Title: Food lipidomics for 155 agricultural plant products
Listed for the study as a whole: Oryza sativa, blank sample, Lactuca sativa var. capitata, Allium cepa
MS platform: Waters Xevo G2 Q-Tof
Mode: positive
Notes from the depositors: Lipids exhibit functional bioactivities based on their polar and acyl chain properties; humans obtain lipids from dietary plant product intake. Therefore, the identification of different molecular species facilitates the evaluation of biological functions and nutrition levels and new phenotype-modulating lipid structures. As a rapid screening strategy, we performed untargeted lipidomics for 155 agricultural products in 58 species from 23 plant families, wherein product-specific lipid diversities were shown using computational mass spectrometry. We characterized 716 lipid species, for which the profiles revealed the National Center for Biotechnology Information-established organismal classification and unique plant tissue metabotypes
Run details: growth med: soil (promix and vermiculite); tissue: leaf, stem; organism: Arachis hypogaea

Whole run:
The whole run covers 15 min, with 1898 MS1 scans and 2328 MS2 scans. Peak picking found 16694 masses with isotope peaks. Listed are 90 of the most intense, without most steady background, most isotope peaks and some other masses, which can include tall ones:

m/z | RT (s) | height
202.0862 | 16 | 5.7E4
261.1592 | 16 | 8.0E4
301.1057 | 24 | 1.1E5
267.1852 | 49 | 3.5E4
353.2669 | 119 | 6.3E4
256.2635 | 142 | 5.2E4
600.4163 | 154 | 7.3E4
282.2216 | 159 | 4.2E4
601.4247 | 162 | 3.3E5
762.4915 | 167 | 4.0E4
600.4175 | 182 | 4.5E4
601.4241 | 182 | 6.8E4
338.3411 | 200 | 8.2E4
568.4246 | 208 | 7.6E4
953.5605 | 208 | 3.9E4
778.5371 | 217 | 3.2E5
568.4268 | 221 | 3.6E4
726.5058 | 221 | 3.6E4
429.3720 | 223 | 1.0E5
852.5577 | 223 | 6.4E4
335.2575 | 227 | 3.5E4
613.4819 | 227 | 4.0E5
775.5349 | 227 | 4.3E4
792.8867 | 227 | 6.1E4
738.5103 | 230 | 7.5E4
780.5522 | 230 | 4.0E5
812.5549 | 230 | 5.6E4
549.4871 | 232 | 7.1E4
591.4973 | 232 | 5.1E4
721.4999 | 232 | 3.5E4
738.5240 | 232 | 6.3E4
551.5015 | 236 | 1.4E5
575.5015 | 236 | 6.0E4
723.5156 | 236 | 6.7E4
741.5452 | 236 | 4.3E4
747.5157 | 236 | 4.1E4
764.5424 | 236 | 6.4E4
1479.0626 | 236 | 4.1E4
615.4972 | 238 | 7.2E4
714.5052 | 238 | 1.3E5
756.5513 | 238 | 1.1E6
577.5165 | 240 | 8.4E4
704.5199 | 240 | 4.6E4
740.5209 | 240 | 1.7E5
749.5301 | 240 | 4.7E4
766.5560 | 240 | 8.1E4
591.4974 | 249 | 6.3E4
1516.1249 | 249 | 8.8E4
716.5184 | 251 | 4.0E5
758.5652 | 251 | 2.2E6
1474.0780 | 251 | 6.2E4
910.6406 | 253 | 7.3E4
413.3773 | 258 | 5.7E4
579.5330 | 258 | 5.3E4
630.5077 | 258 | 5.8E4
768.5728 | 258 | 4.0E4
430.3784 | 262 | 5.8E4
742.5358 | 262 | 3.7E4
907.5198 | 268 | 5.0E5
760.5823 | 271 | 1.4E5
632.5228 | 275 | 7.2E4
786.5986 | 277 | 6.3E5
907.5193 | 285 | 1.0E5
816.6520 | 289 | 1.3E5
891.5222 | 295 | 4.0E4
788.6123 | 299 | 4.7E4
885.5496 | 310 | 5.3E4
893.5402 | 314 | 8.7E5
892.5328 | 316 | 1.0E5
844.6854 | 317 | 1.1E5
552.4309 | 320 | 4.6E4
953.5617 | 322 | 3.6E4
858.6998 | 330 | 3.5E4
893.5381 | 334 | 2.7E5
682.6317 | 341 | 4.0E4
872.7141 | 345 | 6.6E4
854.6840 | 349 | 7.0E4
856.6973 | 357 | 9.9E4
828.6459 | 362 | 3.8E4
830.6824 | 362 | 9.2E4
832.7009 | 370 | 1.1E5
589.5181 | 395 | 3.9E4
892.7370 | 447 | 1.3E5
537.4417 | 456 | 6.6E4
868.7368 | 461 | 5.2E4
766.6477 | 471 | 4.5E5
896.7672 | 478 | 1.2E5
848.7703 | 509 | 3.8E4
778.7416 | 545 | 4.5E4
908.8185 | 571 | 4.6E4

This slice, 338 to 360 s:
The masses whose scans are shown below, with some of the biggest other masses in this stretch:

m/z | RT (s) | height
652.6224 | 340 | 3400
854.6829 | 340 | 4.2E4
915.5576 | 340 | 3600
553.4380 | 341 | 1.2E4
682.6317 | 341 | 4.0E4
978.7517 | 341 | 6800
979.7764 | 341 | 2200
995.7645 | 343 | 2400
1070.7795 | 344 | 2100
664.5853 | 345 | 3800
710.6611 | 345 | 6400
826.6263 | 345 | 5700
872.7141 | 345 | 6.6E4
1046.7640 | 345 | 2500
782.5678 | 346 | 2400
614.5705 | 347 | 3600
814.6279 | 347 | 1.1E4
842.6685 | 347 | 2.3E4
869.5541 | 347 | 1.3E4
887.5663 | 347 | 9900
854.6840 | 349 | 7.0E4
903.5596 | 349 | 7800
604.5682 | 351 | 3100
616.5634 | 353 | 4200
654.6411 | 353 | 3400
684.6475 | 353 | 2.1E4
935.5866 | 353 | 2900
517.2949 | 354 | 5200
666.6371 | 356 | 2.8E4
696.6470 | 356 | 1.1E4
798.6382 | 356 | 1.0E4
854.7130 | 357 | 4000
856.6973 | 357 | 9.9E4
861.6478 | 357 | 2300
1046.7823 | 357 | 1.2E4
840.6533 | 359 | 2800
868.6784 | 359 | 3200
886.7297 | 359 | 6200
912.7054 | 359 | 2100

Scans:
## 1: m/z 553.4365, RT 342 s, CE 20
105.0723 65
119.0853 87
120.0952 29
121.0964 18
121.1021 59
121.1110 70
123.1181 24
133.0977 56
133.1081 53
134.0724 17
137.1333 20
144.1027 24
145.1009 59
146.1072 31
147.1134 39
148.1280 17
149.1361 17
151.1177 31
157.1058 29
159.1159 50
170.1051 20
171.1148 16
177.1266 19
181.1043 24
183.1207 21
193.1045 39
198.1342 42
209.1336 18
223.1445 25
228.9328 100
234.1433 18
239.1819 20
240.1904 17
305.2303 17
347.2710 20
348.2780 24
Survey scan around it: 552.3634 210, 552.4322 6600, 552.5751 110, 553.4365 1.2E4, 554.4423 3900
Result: Low-mass fragments fit 137.1333 C10H17+, 123.1181 C9H15+.

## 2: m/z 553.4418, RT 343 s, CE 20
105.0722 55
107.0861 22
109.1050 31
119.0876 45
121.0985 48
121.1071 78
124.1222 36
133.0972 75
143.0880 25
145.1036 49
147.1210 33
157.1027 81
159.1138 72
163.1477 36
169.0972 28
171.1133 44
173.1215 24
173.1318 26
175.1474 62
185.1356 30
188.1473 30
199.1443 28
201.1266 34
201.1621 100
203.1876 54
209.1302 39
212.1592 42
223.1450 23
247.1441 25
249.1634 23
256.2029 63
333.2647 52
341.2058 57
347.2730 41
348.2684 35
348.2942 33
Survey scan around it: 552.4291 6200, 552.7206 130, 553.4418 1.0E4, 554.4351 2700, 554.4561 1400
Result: Low-mass fragments fit 107.0861 C8H11+.

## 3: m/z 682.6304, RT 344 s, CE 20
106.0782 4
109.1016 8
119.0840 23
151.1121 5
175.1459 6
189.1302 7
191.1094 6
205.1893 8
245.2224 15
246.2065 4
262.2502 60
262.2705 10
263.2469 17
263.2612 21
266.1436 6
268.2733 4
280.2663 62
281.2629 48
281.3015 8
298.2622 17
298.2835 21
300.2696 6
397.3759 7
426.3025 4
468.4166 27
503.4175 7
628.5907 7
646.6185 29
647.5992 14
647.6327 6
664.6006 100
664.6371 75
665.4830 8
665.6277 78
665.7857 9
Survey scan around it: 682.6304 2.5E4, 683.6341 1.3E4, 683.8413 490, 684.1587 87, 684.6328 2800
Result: Likely formula C42H83NO5 ([M+H]+, ion C42H84NO5+). A better scan would help confirm this. Confidence 0.77.
Peak formulas, by exact mass: 109.1016 C8H13+; 119.0840 C9H11+; 151.1121 C10H15O+; 246.2065 C13H28NO3+; 262.2502 C18H32N+; 280.2663 C18H34NO+; 300.2696 C21H34N+; 628.5907 C38H78NO5+ loss of C4H6; 646.6185 C42H80NO3+ loss of 2 H2O; 647.5992 C42H79O4+ loss of H2O + NH3

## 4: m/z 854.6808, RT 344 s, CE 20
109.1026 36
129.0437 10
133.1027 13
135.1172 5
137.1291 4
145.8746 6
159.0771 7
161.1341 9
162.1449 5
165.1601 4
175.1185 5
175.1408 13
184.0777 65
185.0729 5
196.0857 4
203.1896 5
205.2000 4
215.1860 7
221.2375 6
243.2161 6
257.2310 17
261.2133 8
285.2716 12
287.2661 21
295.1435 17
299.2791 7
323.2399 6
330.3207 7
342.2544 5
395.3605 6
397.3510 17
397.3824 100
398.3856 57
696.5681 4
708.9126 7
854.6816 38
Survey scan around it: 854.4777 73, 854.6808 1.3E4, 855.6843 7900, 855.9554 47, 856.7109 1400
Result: Best ion formula, uncertain: C53H92NO7+. Confidence 0.75.
Peak formulas, by exact mass: 109.1026 C8H13+; 133.1027 C10H13+; 135.1172 C10H15+; 161.1341 C12H17+; 184.0777 C12H10NO+; 397.3510 C28H45O+; 397.3824 C29H49+; 854.6816 C53H92NO7+ precursor

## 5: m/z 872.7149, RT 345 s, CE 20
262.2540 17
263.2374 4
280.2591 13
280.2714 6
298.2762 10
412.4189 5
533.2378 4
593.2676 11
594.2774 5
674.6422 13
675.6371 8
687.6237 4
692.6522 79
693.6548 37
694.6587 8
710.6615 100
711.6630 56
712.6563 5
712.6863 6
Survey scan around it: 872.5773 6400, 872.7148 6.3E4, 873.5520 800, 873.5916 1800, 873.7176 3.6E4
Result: Likely formula C50H97NO10 ([M+H]+, ion C50H98NO10+). Confidence 0.97. Likely class: Sphingolipids.
Peak formulas, by exact mass: 262.2540 C18H32N+; 263.2374 C18H31O+; 298.2762 C18H36NO2+; 412.4189 C26H54NO2+; 674.6422 C44H84NO3+; 675.6371 C48H83O+; 692.6522 C44H86NO4+; 710.6615 C44H88NO5+; 711.6630 C48H87O3+; 712.6563 C47H86NO3+; 712.6863 C44H90NO5+

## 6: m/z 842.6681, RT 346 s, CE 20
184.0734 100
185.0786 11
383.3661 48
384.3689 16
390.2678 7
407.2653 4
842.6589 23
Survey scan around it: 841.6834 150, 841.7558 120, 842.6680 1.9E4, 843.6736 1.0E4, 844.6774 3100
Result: Likely formula C48H92NO8P ([M+H]+, ion C48H93NO8P+). Confidence 0.91. Likely class: Glycerophospholipids. A better scan would help confirm this.
Peak formulas, by exact mass: 184.0734 C5H15NO4P+; 383.3661 C28H47+; 842.6589 C48H93NO8P+ precursor

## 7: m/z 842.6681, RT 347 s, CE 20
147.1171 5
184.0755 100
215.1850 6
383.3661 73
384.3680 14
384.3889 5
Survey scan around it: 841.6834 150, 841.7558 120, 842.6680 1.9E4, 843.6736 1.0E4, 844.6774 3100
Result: Likely formula C48H92NO8P ([M+H]+, ion C48H93NO8P+). A better scan would help confirm this. Confidence 0.71.
Peak formulas, by exact mass: 147.1171 C11H15+; 184.0755 C12H10NO+; 383.3661 C28H47+

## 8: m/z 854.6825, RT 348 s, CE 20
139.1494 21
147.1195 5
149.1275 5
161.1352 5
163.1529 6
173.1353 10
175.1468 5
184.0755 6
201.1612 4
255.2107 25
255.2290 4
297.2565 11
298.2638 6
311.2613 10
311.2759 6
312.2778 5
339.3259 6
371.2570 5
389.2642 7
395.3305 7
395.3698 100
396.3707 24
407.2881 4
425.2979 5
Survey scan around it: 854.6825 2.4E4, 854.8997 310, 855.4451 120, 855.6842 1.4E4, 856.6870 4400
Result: Likely formula C53H88O7 ([M+NH4]+, ion C53H92NO7+). Confidence 0.91. Likely class: Steroids and steroid derivatives.
Peak formulas, by exact mass: 139.1494 C10H19+; 175.1468 C13H19+; 184.0755 C12H10NO+; 255.2107 C19H27+; 255.2290 C16H31O2+; 297.2565 C22H33+; 311.2759 C23H35+; 339.3259 C22H43O2+; 371.2570 C24H35O3+; 395.3305 C28H43O+; 395.3698 C29H47+
Ranked candidates for C53H88O7 [M+NH4]+: C=C(C)C(CC)CCC(C)C1CCC2C3CC=C4CC(OC5OC(COC(=O)CCCCCCCC=CCC=CCCCCC)C(O)C(O)C5O)CCC4(C)C3CCC12C 10%; CCCCCCC=CCC=CCCCCCCCC(=O)OCC1OC(OC2CCC3(C)C(=CCC4C3CCC3(C)C(C(C)C=CC(C)C(C)C)CCC43)C2)C(O)C(O)C1O 6%; other 84%

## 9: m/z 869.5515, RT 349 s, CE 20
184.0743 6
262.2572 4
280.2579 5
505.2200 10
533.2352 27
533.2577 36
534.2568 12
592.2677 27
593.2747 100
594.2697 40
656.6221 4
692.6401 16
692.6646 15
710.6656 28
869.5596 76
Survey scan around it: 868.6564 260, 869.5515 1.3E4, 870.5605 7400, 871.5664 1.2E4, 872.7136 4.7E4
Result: [M+H]+ of C55H72N4O5; best candidate, uncertain: C=Cc1c(C)c2cc3nc(c4c5[nH]c(cc6nc(cc1[nH]2)C(C)=C6CC)c(C)c5C(O)=C4C(=O)OC)C(CCC(=O)OCC=C(C)CCC=C(C)CCCC(C)CCCC(C)C)C3C. Confidence 0.55.
Peak formulas, by exact mass: 505.2200 C31H29N4O3+; 533.2352 C35H33O5+; 533.2577 C33H33N4O3+; 593.2747 C35H37N4O5+; 869.5596 C55H73N4O5+ precursor
Ranked candidates for C55H72N4O5 [M+H]+: C=Cc1c(C)c2cc3nc(c4c5[nH]c(cc6nc(cc1[nH]2)C(C)=C6CC)c(C)c5C(O)=C4C(=O)OC)C(CCC(=O)OCC=C(C)CCC=C(C)CCCC(C)CCCC(C)C)C3C 55%; other 45%

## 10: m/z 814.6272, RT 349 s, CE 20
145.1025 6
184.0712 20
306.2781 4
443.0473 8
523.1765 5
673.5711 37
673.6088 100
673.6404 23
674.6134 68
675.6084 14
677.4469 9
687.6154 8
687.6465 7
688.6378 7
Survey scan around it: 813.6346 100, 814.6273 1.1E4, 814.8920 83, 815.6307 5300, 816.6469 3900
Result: Best ion formula, uncertain: C46H89NO8P+. Confidence 0.75.
Peak formulas, by exact mass: 145.1025 C11H13+; 306.2781 C20H36NO+

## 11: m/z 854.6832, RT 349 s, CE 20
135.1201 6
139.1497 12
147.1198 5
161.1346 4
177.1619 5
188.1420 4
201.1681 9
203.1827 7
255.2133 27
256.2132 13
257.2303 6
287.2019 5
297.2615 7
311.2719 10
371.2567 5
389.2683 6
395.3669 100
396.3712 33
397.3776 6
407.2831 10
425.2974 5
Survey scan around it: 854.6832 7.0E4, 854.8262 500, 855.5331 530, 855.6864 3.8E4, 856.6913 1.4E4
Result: Likely formula C53H88O7 ([M+NH4]+, ion C53H92NO7+). Confidence 0.93. Likely class: Steroids and steroid derivatives.
Peak formulas, by exact mass: 139.1497 C10H19+; 177.1619 C13H21+; 188.1420 C13H18N+; 255.2133 C19H27+; 287.2019 C19H27O2+; 311.2719 C23H35+; 371.2567 C24H35O3+; 389.2683 C24H37O4+; 395.3669 C29H47+
Ranked candidates for C53H88O7 [M+NH4]+: C=C(C)C(CC)CCC(C)C1CCC2C3CC=C4CC(OC5OC(COC(=O)CCCCCCCC=CCC=CCCCCC)C(O)C(O)C5O)CCC4(C)C3CCC12C 10%; CCCCCCC=CCC=CCCCCCCCC(=O)OCC1OC(OC2CCC3(C)C(=CCC4C3CCC3(C)C(C(C)C=CC(C)C(C)C)CCC43)C2)C(O)C(O)C1O 6%; other 84%

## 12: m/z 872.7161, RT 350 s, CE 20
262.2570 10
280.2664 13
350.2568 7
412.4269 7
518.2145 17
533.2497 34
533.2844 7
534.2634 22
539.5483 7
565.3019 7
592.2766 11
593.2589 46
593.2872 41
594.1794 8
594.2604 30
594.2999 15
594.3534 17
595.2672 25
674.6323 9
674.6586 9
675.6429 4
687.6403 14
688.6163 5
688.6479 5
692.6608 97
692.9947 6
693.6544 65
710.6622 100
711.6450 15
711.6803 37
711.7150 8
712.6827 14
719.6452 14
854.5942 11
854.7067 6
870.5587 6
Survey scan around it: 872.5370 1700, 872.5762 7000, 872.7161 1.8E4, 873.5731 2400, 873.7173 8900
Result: Likely formula C50H97NO10 ([M+H]+, ion C50H98NO10+). Confidence 0.92. Likely class: Sphingolipids. A better scan would help confirm this.
Peak formulas, by exact mass: 280.2664 C18H34NO+; 350.2568 C17H36NO6+; 674.6323 C40H84NO6+; 674.6586 C48H84N+; 675.6429 C48H83O+; 688.6163 C40H82NO7+; 688.6479 C41H86NO6+; 692.6608 C44H86NO4+; 693.6544 C48H85O2+; 710.6622 C44H88NO5+; 711.6450 C44H87O6+; 711.6803 C45H91O5+; 711.7150 C46H95O4+; 719.6452 C42H87O8+; 854.7067 C50H96NO9+ loss of H2O

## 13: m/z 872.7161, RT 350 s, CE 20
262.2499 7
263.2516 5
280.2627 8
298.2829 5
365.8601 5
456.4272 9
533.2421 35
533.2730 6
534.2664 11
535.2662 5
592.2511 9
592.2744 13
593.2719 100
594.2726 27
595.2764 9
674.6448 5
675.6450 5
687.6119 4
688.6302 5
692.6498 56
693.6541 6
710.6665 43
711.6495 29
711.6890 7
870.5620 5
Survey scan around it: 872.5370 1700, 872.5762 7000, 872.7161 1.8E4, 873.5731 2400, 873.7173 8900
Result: Ion formula C50H98NO10+; adduct and structure open.

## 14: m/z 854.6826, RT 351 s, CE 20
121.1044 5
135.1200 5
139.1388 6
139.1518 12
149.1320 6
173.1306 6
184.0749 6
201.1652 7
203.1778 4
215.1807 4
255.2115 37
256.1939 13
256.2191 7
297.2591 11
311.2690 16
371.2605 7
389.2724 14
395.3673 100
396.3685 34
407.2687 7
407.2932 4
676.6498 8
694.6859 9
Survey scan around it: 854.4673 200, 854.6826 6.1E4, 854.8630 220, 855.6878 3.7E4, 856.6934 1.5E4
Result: Likely formula C53H88O7 ([M+NH4]+, ion C53H92NO7+). Confidence 0.92. Likely class: Steroids and steroid derivatives.
Peak formulas, by exact mass: 149.1320 C11H17+; 173.1306 C13H17+; 184.0749 C12H10NO+; 201.1652 C15H21+; 203.1778 C15H23+; 215.1807 C16H23+; 255.2115 C19H27+; 297.2591 C22H33+; 371.2605 C24H35O3+; 395.3673 C29H47+; 407.2932 C28H39O2+; 694.6859 C48H88NO+
Ranked candidates for C53H88O7 [M+NH4]+: C=C(C)C(CC)CCC(C)C1CCC2C3CC=C4CC(OC5OC(COC(=O)CCCCCCCC=CCC=CCCCCC)C(O)C(O)C5O)CCC4(C)C3CCC12C 10%; CCCCCCC=CCC=CCCCCCCCC(=O)OCC1OC(OC2CCC3(C)C(=CCC4C3CCC3(C)C(C(C)C=CC(C)C(C)C)CCC43)C2)C(O)C(O)C1O 6%; other 84%

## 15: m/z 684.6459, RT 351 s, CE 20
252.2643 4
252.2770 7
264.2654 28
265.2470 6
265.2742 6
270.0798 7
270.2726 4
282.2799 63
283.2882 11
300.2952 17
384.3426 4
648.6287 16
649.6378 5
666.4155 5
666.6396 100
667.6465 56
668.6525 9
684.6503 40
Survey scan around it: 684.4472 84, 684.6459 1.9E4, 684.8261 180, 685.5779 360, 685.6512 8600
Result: Likely formula C42H85NO5 ([M+H]+, ion C42H86NO5+). Confidence 0.96.
Peak formulas, by exact mass: 282.2799 C18H36NO+; 648.6287 C42H82NO3+ loss of 2 H2O; 666.6396 C42H84NO4+ loss of H2O; 684.6503 C42H86NO5+ precursor

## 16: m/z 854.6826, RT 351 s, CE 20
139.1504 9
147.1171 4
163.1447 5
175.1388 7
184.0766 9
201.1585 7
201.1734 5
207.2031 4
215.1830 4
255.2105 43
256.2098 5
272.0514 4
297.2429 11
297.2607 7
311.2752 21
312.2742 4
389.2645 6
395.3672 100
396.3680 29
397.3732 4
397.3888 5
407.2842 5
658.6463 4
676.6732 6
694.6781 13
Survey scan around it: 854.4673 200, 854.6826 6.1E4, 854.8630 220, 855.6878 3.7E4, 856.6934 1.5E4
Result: Likely formula C53H88O7 ([M+NH4]+, ion C53H92NO7+). Confidence 0.91. Likely class: Steroids and steroid derivatives.
Peak formulas, by exact mass: 147.1171 C11H15+; 184.0766 C12H10NO+; 255.2105 C19H27+; 297.2429 C18H33O3+; 297.2607 C22H33+; 311.2752 C23H35+; 389.2645 C24H37O4+; 395.3672 C29H47+; 658.6463 C44H84NO2+; 676.6732 C48H86N+
Ranked candidates for C53H88O7 [M+NH4]+: C=C(C)C(CC)CCC(C)C1CCC2C3CC=C4CC(OC5OC(COC(=O)CCCCCCCC=CCC=CCCCCC)C(O)C(O)C5O)CCC4(C)C3CCC12C 10%; CCCCCCC=CCC=CCCCCCCCC(=O)OCC1OC(OC2CCC3(C)C(=CCC4C3CCC3(C)C(C(C)C=CC(C)C(C)C)CCC43)C2)C(O)C(O)C1O 6%; other 84%

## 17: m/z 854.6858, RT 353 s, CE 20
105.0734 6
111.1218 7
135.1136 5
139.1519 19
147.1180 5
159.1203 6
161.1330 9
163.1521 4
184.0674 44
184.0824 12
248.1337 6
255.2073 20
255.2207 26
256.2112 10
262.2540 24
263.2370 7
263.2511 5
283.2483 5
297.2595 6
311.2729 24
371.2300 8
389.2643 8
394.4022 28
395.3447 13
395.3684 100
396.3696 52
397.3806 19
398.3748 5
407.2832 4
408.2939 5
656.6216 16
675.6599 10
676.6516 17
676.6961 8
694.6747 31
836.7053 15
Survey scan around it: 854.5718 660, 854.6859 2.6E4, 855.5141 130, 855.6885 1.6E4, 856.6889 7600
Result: Best ion formula, uncertain: C53H92NO7+. Confidence 0.75. Likely class: Steroids and steroid derivatives.
Peak formulas, by exact mass: 147.1180 C11H15+; 161.1330 C12H17+; 184.0824 C5H14NO6+; 262.2540 C18H32N+; 263.2370 C18H31O+; 297.2595 C22H33+; 311.2729 C23H35+; 389.2643 C24H37O4+; 394.4022 C26H52NO+; 395.3684 C29H47+; 397.3806 C29H49+; 656.6216 C40H82NO5+; 675.6599 C45H87O3+

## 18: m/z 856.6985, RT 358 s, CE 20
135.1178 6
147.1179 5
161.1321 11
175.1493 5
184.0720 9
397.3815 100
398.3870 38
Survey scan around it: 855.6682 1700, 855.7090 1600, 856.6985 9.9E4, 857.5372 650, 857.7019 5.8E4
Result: [M+NH4]+ of *OCC1OC(OC2CCC3(C)C(=CCC4C3CCC3(C)C(C(C)CCC(CC)C(C)C)CCC43)C2)C(O)C(O)C1O with * = one 18:2 acyl chain, C53H90O7; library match, given at the level the spectrum supports.
Peak formulas, by exact mass: 135.1178 C10H15+; 147.1179 C11H15+; 161.1321 C12H17+; 175.1493 C13H19+; 397.3815 C29H49+

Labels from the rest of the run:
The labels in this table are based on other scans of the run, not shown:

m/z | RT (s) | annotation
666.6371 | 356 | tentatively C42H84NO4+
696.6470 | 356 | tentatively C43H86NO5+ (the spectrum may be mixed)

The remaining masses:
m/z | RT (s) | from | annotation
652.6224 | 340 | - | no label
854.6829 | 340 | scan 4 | tentatively C53H92NO7+
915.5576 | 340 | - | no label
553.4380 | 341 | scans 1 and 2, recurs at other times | no label (perhaps background, or a peak's tail)
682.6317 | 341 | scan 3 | probably C42H83NO5 [M+H]+
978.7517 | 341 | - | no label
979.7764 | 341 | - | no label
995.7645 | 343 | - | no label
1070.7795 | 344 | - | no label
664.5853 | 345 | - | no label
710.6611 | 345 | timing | probably an in-source fragment of the molecule that gives 872.7141 (C50H97NO10)
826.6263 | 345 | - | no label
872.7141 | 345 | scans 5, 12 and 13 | probably C50H97NO10 [M+H]+
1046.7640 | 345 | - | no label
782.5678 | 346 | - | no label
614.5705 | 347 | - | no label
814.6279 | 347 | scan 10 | tentatively C46H89NO8P+
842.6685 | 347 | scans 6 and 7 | probably C48H92NO8P [M+H]+
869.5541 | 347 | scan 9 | tentatively C=Cc1c(C)c2cc3nc(c4c5[nH]c(cc6nc(cc1[nH]2)C(C)=C6CC)c(C)c5C(O)=C4C(=O)OC)C(CCC(=O)OCC=C(C)CCC=C(C)CCCC(C)CCCC(C)C)C3C, C55H72N4O5 [M+H]+
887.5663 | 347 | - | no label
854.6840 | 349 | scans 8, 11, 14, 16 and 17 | probably C53H88O7 [M+NH4]+
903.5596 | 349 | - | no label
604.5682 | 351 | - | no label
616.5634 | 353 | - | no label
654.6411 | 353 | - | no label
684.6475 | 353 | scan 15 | probably C42H85NO5 [M+H]+
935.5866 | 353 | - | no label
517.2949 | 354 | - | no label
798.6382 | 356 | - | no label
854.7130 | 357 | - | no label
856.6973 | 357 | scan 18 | probably C53H90O7 [M+NH4]+
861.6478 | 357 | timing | probably [M+Na]+ of the molecule that gives 856.6973 (C53H90O7)
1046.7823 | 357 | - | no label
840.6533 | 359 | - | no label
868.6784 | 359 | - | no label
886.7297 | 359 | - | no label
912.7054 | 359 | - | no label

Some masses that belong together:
- At 345 s, 2 masses probably come from one molecule, C50H97NO10: 872.7141 [M+H]+ and 710.6611 fragment.
- At 357 s, 2 masses probably come from one molecule, C53H90O7: 856.6973 [M+NH4]+ and 861.6478 [M+Na]+.